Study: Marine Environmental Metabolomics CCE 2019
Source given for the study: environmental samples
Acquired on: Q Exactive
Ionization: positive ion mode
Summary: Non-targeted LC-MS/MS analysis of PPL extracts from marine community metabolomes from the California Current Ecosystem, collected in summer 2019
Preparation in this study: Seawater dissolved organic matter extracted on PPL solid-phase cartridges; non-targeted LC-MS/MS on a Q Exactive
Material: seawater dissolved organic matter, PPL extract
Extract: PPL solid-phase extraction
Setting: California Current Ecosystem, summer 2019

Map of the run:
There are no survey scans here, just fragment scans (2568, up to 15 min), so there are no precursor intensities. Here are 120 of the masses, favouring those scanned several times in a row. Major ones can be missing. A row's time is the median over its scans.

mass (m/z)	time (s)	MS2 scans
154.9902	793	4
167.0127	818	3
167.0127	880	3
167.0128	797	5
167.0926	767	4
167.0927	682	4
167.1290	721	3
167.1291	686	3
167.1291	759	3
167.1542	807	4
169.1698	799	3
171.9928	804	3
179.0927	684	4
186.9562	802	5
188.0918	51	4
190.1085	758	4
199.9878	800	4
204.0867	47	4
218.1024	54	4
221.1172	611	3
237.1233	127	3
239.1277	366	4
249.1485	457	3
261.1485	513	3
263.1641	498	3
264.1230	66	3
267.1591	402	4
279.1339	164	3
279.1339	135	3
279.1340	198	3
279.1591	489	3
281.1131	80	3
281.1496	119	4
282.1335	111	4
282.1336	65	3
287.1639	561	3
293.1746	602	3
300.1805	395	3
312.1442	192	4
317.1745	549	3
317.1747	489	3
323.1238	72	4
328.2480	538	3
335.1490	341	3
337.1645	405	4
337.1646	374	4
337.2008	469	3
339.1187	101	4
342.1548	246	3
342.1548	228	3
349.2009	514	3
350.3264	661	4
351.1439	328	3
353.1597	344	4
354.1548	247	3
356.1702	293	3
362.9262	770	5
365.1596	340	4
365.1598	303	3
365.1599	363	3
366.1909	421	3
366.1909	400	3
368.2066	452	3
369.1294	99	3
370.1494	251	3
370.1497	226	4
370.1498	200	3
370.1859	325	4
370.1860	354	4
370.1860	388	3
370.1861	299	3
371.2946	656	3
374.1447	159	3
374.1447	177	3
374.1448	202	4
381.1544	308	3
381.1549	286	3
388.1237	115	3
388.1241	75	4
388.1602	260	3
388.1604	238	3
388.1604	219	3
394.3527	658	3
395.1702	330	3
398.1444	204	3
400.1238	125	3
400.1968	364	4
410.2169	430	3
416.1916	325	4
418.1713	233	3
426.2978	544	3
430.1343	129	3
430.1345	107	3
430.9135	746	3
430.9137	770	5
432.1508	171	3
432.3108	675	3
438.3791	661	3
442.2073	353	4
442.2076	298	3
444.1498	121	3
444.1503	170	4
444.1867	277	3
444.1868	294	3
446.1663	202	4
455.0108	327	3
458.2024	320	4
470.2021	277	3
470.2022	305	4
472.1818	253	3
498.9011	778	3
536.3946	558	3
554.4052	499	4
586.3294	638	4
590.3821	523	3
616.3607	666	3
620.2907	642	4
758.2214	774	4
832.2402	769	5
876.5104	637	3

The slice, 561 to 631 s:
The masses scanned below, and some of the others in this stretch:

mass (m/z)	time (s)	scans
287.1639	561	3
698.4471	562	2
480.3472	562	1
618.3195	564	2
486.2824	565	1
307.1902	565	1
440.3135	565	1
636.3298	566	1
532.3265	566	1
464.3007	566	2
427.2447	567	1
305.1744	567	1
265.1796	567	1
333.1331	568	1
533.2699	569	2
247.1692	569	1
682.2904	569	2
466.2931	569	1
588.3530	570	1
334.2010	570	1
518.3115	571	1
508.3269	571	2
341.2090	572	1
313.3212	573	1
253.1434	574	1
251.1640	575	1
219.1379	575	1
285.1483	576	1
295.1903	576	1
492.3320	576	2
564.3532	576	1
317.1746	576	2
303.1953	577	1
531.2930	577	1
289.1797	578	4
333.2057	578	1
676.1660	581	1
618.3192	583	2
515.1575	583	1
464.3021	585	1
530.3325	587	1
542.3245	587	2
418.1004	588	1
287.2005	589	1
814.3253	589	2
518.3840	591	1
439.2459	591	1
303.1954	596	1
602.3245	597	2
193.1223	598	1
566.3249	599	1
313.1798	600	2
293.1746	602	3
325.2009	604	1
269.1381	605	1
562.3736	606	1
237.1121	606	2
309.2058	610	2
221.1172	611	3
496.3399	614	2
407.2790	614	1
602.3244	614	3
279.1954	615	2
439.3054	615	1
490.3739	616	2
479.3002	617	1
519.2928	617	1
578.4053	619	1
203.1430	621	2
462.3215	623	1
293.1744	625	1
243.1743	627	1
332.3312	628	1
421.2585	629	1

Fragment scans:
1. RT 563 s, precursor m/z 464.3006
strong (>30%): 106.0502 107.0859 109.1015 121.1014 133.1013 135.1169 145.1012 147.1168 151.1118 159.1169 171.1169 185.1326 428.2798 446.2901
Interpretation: The ion is C26H42NO6+.
Annotated peaks: 446.2901 = C26H40NO5+ loss of H2O; 428.2798 = C26H38NO4+ loss of 2 H2O; 185.1326 = C14H17+; 171.1169 = C13H15+; 151.1118 = C10H15O+; 147.1168 = C11H15+; 135.1169 = C10H15+; 109.1015 = C8H13+; 107.0859 = C8H11+; 106.0502 = C3H8NO3+

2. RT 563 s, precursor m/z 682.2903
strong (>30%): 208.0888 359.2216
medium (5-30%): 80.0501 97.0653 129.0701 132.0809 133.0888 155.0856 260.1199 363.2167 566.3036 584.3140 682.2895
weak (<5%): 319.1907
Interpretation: Mass differences fit H3PO4 to 584.3140. Small ions: 155.0856 C12H11+, 132.0809 C9H10N+, 129.0701 C10H9+, 97.0653 C6H9O+, 80.0501 C5H6N+.

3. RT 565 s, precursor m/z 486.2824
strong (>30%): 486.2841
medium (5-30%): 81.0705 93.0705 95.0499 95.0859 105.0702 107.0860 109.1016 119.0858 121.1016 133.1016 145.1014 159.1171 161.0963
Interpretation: C26H41NNaO6+; most likely C26H41NO6 as [M+Na]+. No structure assigned. This ion alone may not settle the call.
Annotated peaks: 486.2841 = precursor; 119.0858 = C9H11+; 109.1016 = C8H13+; 107.0860 = C8H11+; 105.0702 = C8H9+; 95.0859 = C7H11+; 95.0499 = C6H7O+; 93.0705 = C7H9+; 81.0705 = C6H9+

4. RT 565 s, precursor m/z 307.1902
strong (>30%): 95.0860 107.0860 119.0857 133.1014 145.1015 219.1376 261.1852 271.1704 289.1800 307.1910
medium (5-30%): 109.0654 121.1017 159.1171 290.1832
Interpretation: The ion is C18H27O4+.
Annotated peaks: 307.1910 = precursor; 289.1800 = C18H25O3+ loss of H2O; 271.1704 = C18H23O2+ loss of 2 H2O; 261.1852 = C17H25O2+ loss of CH2O2; 219.1376 = C14H19O2+ loss of C4H8O2; 119.0857 = C9H11+; 109.0654 = C7H9O+; 107.0860 = C8H11+; 95.0860 = C7H11+

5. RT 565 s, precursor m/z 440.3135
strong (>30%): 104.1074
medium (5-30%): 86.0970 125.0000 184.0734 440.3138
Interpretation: C21H47NO6P+; most likely C21H46NO6P as [M+H]+. No structure assigned. Likely class: Glycerophospholipids.
Annotated peaks: 440.3138 = precursor; 184.0734 = C5H15NO4P+; 125.0000 = C2H6O4P+; 104.1074 = C5H14NO+; 86.0970 = C5H12N+

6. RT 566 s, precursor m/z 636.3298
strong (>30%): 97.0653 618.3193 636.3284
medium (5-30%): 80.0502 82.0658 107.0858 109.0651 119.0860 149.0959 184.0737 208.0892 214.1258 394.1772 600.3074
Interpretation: Small ions: 149.0959 C10H13O+, 119.0860 C9H11+, 109.0651 C7H9O+, 107.0858 C8H11+, 97.0653 C6H9O+, 82.0658 C5H8N+.

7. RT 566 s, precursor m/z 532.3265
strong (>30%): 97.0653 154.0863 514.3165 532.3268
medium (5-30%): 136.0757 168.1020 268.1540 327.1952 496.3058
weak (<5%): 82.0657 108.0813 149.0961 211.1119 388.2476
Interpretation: C30H46NO7+; most likely C30H45NO7 as [M+H]+. No structure assigned.
Annotated peaks: 532.3268 = precursor; 514.3165 = C30H44NO6+ loss of H2O; 496.3058 = C30H42NO5+ loss of 2 H2O; 327.1952 = C21H27O3+; 268.1540 = C14H22NO4+; 211.1119 = C15H15O+; 168.1020 = C9H14NO2+; 154.0863 = C8H12NO2+; 149.0961 = C10H13O+; 136.0757 = C8H10NO+; 108.0813 = C7H10N+; 97.0653 = C6H9O+; 82.0657 = C5H8N+

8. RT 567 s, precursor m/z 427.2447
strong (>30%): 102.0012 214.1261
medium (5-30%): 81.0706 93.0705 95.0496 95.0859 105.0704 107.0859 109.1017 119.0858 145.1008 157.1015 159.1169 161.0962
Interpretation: Best ion formula, uncertain: C22H39N2O2S2+. This ion alone may not settle the call.
Annotated peaks: 214.1261 = C11H20NOS+; 119.0858 = C9H11+; 109.1017 = C8H13+; 107.0859 = C8H11+; 105.0704 = C8H9+; 102.0012 = C3H4NOS+; 95.0859 = C7H11+; 95.0496 = C6H7O+; 93.0705 = C7H9+; 81.0706 = C6H9+

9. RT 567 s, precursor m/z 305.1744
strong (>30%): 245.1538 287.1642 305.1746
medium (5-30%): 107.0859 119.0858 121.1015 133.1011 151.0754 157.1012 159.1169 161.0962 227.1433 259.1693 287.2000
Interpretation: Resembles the [M+H]+ spectrum of parthenolide (C=C1C(=O)OC2C1CCC(C)=CCCC1(C)OC21, m/z 249.1485); the precursor differs by +C3H4O. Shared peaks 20, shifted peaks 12. So [M+H]+ of C18H24O4. The formula is firmer than the structure.
Annotated peaks: 305.1746 = precursor; 287.1642 = C18H23O3+ loss of H2O; 259.1693 = C17H23O2+ loss of CH2O2; 245.1538 = C16H21O2+ loss of C2H4O2; 227.1433 = C16H19O+ loss of C2H6O3; 151.0754 = C9H11O2+; 119.0858 = C9H11+; 107.0859 = C8H11+

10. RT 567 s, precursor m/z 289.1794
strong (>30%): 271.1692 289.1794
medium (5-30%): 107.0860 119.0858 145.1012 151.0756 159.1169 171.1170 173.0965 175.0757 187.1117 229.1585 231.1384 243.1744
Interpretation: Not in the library, but it fragments like 3,8,12,16-tetramethyl-7,18-dioxatricyclo[13.3.0.06,8]octadeca-2,11,15-trien-17-one (CC1=CCCC2(C)OC2CCC(C)=CC2OC(=O)C(C)=C2CC1) offset by -28.0313 = -C2H4. 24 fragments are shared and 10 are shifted. So [M+H]+ of C18H24O3. The link is tentative.
Annotated peaks: 289.1794 = precursor; 271.1692 = C18H23O2+ loss of H2O; 243.1744 = C17H23O+ loss of CH2O2; 229.1585 = C16H21O+ loss of C2H4O2; 173.0965 = C12H13O+; 171.1170 = C13H15+; 119.0858 = C9H11+; 107.0860 = C8H11+

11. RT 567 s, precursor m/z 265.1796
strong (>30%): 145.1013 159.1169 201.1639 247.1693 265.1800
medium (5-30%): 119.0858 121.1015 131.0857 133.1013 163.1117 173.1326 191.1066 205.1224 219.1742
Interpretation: C16H25O3+; most likely C16H24O3 as [M+H]+. No structure assigned.
Annotated peaks: 265.1800 = precursor; 247.1693 = C16H23O2+ loss of H2O; 219.1742 = C15H23O+ loss of CH2O2; 205.1224 = C13H17O2+ loss of C3H8O; 201.1639 = C15H21+ loss of CH2O2 + H2O; 191.1066 = C12H15O2+ loss of C4H10O; 173.1326 = C13H17+ loss of C3H8O3; 163.1117 = C11H15O+; 131.0857 = C10H11+; 119.0858 = C9H11+

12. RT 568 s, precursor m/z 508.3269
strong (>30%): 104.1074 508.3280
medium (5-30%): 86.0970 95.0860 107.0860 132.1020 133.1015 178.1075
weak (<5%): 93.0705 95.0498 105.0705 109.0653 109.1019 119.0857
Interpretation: [M+H]+ of C28H45NO7; a weak lead is CCC=CCC=CCC=CCC=CCC=CCC(=O)OCC(O)COC(OCC[N+](C)(C)C)C(=O)[O-] or something close to it.
Annotated peaks: 508.3280 = precursor; 178.1075 = C7H16NO4+; 132.1020 = C6H14NO2+; 119.0857 = C9H11+; 109.1019 = C8H13+; 107.0860 = C8H11+; 105.0705 = C8H9+; 104.1074 = C5H14NO+; 95.0860 = C7H11+; 95.0498 = C6H7O+; 93.0705 = C7H9+; 86.0970 = C5H12N+

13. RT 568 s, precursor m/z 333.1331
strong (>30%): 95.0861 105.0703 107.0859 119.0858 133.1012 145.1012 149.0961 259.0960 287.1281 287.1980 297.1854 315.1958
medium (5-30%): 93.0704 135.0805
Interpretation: Best ion formula, uncertain: C18H21O6+.
Annotated peaks: 287.1281 = C17H19O4+ loss of CH2O2; 149.0961 = C10H13O+; 135.0805 = C9H11O+; 119.0858 = C9H11+; 107.0859 = C8H11+; 105.0703 = C8H9+; 95.0861 = C7H11+; 93.0704 = C7H9+

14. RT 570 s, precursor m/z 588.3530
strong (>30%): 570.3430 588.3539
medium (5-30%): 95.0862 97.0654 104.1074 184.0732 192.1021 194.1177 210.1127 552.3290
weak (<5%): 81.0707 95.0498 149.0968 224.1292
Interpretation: Best ion formula, uncertain: C33H50NO8+.
Annotated peaks: 588.3539 = precursor; 570.3430 = C33H48NO7+ loss of H2O; 224.1292 = C12H18NO3+; 210.1127 = C11H16NO3+; 194.1177 = C11H16NO2+; 192.1021 = C11H14NO2+; 149.0968 = C10H13O+; 104.1074 = C5H14NO+; 97.0654 = C6H9O+; 95.0862 = C7H11+; 95.0498 = C6H7O+; 81.0707 = C6H9+

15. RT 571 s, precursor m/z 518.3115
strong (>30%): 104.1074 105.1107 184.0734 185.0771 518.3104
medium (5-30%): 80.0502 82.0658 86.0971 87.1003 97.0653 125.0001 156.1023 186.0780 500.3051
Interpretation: Small ions: 156.1023 C8H14NO2+, 104.1074 C5H14NO+, 97.0653 C6H9O+, 86.0971 C5H12N+, 82.0658 C5H8N+, 80.0502 C5H6N+.

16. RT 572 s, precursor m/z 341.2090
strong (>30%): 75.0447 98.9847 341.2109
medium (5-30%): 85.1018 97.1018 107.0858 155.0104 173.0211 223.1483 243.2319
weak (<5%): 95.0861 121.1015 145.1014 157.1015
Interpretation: A weak lead: LPA O-12:0, C15H33O6P, [M+H]+.
Annotated peaks: 341.2109 = precursor; 243.2319 = C15H31O2+ loss of H3PO4; 173.0211 = C3H10O6P+; 155.0104 = C3H8O5P+; 107.0858 = C8H11+; 98.9847 = H4O4P+; 97.1018 = C7H13+; 95.0861 = C7H11+; 85.1018 = C6H13+; 75.0447 = C3H7O2+

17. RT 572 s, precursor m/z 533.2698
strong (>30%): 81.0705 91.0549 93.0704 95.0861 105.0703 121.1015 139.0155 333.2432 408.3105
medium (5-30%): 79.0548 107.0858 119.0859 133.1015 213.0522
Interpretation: Small ions: 119.0859 C9H11+, 107.0858 C8H11+, 105.0703 C8H9+, 95.0861 C7H11+, 93.0704 C7H9+, 91.0549 C7H7+, 81.0705 C6H9+, 79.0548 C6H7+.

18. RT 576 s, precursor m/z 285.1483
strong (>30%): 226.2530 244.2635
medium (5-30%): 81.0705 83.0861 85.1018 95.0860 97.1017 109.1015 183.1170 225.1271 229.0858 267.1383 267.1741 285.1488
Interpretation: The ion is C18H21O3+. Much of the strong signal is not assigned to this ion.

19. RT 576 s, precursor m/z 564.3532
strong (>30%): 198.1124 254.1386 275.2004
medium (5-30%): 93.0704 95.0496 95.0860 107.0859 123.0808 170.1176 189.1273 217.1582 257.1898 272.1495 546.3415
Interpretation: Best ion formula, uncertain: C31H50NO8+.
Annotated peaks: 275.2004 = C18H27O2+; 272.1495 = C13H22NO5+; 257.1898 = C18H25O+; 254.1386 = C13H20NO4+; 198.1124 = C10H16NO3+; 189.1273 = C13H17O+; 170.1176 = C9H16NO2+; 123.0808 = C8H11O+; 107.0859 = C8H11+; 95.0860 = C7H11+; 95.0496 = C6H7O+; 93.0704 = C7H9+

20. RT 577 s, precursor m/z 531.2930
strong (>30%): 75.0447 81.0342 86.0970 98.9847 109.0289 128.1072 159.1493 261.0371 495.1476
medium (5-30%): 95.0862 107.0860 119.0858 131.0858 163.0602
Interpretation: Small ions: 159.1493 C8H19N2O+, 131.0858 C10H11+, 128.1072 C7H14NO+, 119.0858 C9H11+, 109.0289 C6H5O2+, 107.0860 C8H11+, 95.0862 C7H11+, 86.0970 C5H12N+, 81.0342 C5H5O+, 75.0447 C3H7O2+.

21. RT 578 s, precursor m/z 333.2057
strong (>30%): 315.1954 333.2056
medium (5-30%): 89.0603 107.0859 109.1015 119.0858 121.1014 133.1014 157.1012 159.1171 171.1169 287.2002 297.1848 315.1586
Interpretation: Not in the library, but it fragments like 3,8,12,16-tetramethyl-7,18-dioxatricyclo[13.3.0.06,8]octadeca-2,11,15-trien-17-one (CC1=CCCC2(C)OC2CCC(C)=CC2OC(=O)C(C)=C2CC1) offset by +15.9949 = +O. 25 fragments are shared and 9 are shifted. So [M+H]+ of C20H28O4. The formula is firmer than the structure.
Annotated peaks: 333.2056 = precursor; 315.1954 = C20H27O3+ loss of H2O; 297.1848 = C20H25O2+ loss of 2 H2O; 287.2002 = C19H27O2+ loss of CH2O2; 171.1169 = C13H15+; 119.0858 = C9H11+; 109.1015 = C8H13+; 107.0859 = C8H11+

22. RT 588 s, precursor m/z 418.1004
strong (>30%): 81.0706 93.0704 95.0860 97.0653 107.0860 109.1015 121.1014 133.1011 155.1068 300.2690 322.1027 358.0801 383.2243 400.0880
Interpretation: Mass differences fit C2H4O2 to 358.0801. Small ions: 155.1068 C9H15O2+, 109.1015 C8H13+, 107.0860 C8H11+, 97.0653 C6H9O+, 95.0860 C7H11+, 93.0704 C7H9+.

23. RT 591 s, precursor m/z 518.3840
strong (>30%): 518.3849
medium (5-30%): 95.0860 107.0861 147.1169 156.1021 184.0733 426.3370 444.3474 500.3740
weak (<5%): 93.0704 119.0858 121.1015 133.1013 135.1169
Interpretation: The ion is C31H52NO5+.
Annotated peaks: 518.3849 = precursor; 500.3740 = C31H50NO4+ loss of H2O; 444.3474 = C28H46NO3+ loss of C3H6O2; 426.3370 = C28H44NO2+ loss of C3H8O3; 156.1021 = C8H14NO2+; 147.1169 = C11H15+; 135.1169 = C10H15+; 119.0858 = C9H11+; 107.0861 = C8H11+; 95.0860 = C7H11+; 93.0704 = C7H9+

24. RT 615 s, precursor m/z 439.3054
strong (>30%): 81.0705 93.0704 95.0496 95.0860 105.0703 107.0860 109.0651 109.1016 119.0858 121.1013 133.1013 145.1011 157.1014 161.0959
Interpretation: C25H43O6+; most likely C25H42O6 as [M+H]+. No structure assigned.
Annotated peaks: 119.0858 = C9H11+; 109.1016 = C8H13+; 109.0651 = C7H9O+; 107.0860 = C8H11+; 105.0703 = C8H9+; 95.0860 = C7H11+; 95.0496 = C6H7O+; 93.0704 = C7H9+; 81.0705 = C6H9+

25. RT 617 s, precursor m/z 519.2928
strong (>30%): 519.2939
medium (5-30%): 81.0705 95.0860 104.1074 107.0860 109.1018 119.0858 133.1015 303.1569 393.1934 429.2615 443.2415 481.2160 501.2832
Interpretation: C27H44NaO8+; most likely C27H44O8 as [M+Na]+. No structure assigned.
Annotated peaks: 519.2939 = precursor; 501.2832 = C27H42NaO7+ loss of H2O; 443.2415 = C24H36NaO6+ loss of C3H8O2; 429.2615 = C24H38NaO5+ loss of C3H6O3; 303.1569 = C16H24NaO4+; 119.0858 = C9H11+; 109.1018 = C8H13+; 107.0860 = C8H11+; 95.0860 = C7H11+; 81.0705 = C6H9+

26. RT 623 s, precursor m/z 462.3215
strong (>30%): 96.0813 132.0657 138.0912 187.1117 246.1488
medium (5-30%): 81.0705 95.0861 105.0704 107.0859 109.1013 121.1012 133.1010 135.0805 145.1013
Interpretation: The ion is C27H44NO5+.
Annotated peaks: 246.1488 = C15H20NO2+; 187.1117 = C13H15O+; 138.0912 = C8H12NO+; 135.0805 = C9H11O+; 132.0657 = C5H10NO3+; 109.1013 = C8H13+; 107.0859 = C8H11+; 105.0704 = C8H9+; 96.0813 = C6H10N+; 95.0861 = C7H11+; 81.0705 = C6H9+

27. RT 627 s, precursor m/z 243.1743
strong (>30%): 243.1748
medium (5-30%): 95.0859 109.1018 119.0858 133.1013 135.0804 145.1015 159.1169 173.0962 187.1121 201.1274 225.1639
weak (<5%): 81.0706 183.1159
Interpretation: The ion is C17H23O+.
Annotated peaks: 243.1748 = precursor; 225.1639 = C17H21+ loss of H2O; 201.1274 = C14H17O+ loss of C3H6; 187.1121 = C13H15O+ loss of C4H8; 173.0962 = C12H13O+ loss of C5H10; 135.0804 = C9H11O+; 119.0858 = C9H11+; 109.1018 = C8H13+; 95.0859 = C7H11+; 81.0706 = C6H9+

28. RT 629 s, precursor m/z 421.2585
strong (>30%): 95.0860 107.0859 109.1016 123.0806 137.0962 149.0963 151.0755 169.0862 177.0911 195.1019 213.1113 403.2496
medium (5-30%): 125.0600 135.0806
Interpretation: The ion is C24H37O6+.
Annotated peaks: 403.2496 = C24H35O5+ loss of H2O; 195.1019 = C11H15O3+; 177.0911 = C11H13O2+; 169.0862 = C9H13O3+; 151.0755 = C9H11O2+; 149.0963 = C10H13O+; 137.0962 = C9H13O+; 135.0806 = C9H11O+; 125.0600 = C7H9O2+; 123.0806 = C8H11O+; 109.1016 = C8H13+; 107.0859 = C8H11+; 95.0860 = C7H11+

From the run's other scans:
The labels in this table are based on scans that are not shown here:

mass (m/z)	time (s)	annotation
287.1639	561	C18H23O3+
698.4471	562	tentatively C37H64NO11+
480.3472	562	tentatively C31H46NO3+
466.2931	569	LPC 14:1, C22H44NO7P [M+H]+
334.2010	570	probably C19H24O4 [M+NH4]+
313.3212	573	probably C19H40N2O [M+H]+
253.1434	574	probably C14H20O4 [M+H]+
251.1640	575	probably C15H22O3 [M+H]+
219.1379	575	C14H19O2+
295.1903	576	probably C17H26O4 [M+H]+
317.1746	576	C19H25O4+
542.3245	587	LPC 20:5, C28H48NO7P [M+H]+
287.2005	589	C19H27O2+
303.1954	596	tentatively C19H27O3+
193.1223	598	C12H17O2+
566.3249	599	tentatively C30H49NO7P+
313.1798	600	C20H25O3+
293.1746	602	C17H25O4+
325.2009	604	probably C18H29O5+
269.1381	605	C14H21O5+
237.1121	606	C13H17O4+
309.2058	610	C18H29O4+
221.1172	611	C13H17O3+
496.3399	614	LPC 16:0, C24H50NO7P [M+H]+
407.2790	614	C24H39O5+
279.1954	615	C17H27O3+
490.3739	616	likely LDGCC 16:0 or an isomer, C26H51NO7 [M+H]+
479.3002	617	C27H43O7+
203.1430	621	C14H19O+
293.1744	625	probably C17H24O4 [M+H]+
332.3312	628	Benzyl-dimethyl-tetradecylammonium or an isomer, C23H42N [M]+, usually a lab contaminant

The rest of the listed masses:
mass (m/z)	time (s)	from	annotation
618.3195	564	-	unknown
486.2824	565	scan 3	probably C26H41NO6 [M+Na]+
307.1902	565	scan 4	C18H27O4+
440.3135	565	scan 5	probably C21H46NO6P [M+H]+
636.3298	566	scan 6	unknown
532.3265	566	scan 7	probably C30H45NO7 [M+H]+
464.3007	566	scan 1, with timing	probably [M+H]+ of the molecule that gives 486.2824 (C26H41NO6)
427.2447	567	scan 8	tentatively C22H39N2O2S2+
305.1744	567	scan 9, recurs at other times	probably C18H24O4 [M+H]+ (perhaps background, or a peak's tail)
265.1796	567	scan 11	probably C16H24O3 [M+H]+
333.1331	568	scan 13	tentatively C18H21O6+
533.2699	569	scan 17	unknown
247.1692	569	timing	probably [M+H-H2O]+ of the molecule that gives 265.1796 (C16H24O3)
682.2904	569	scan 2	unknown
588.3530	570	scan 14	tentatively C33H50NO8+
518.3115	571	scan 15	unknown
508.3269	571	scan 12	tentatively CCC=CCC=CCC=CCC=CCC=CCC(=O)OCC(O)COC(OCC[N+](C)(C)C)C(=O)[O-] or an isomer, C28H45NO7 [M+H]+
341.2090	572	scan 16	tentatively LPA O-12:0, C15H33O6P [M+H]+
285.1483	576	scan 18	probably C18H21O3+ (the spectrum may be mixed)
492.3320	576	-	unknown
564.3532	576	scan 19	tentatively C31H50NO8+
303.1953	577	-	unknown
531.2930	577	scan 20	unknown
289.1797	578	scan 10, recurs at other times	probably C18H24O3 [M+H]+ (perhaps background, or a peak's tail)
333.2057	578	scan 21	probably C20H28O4 [M+H]+
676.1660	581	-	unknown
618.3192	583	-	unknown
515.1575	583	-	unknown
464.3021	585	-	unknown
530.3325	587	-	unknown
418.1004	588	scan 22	unknown
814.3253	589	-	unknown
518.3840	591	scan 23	C31H52NO5+
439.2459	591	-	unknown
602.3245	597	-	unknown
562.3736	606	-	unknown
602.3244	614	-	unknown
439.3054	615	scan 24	probably C25H42O6 [M+H]+
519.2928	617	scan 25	probably C27H44O8 [M+Na]+
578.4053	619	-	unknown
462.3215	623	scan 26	C27H44NO5+
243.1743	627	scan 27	C17H23O+
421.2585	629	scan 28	C24H37O6+

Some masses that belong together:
- At 565 s, 2 masses probably come from one molecule, C26H41NO6: 486.2824 [M+Na]+ and 464.3007 [M+H]+.
- At 567 s, 2 masses probably come from one molecule, C16H24O3: 265.1796 [M+H]+ and 247.1692 [M+H-H2O]+.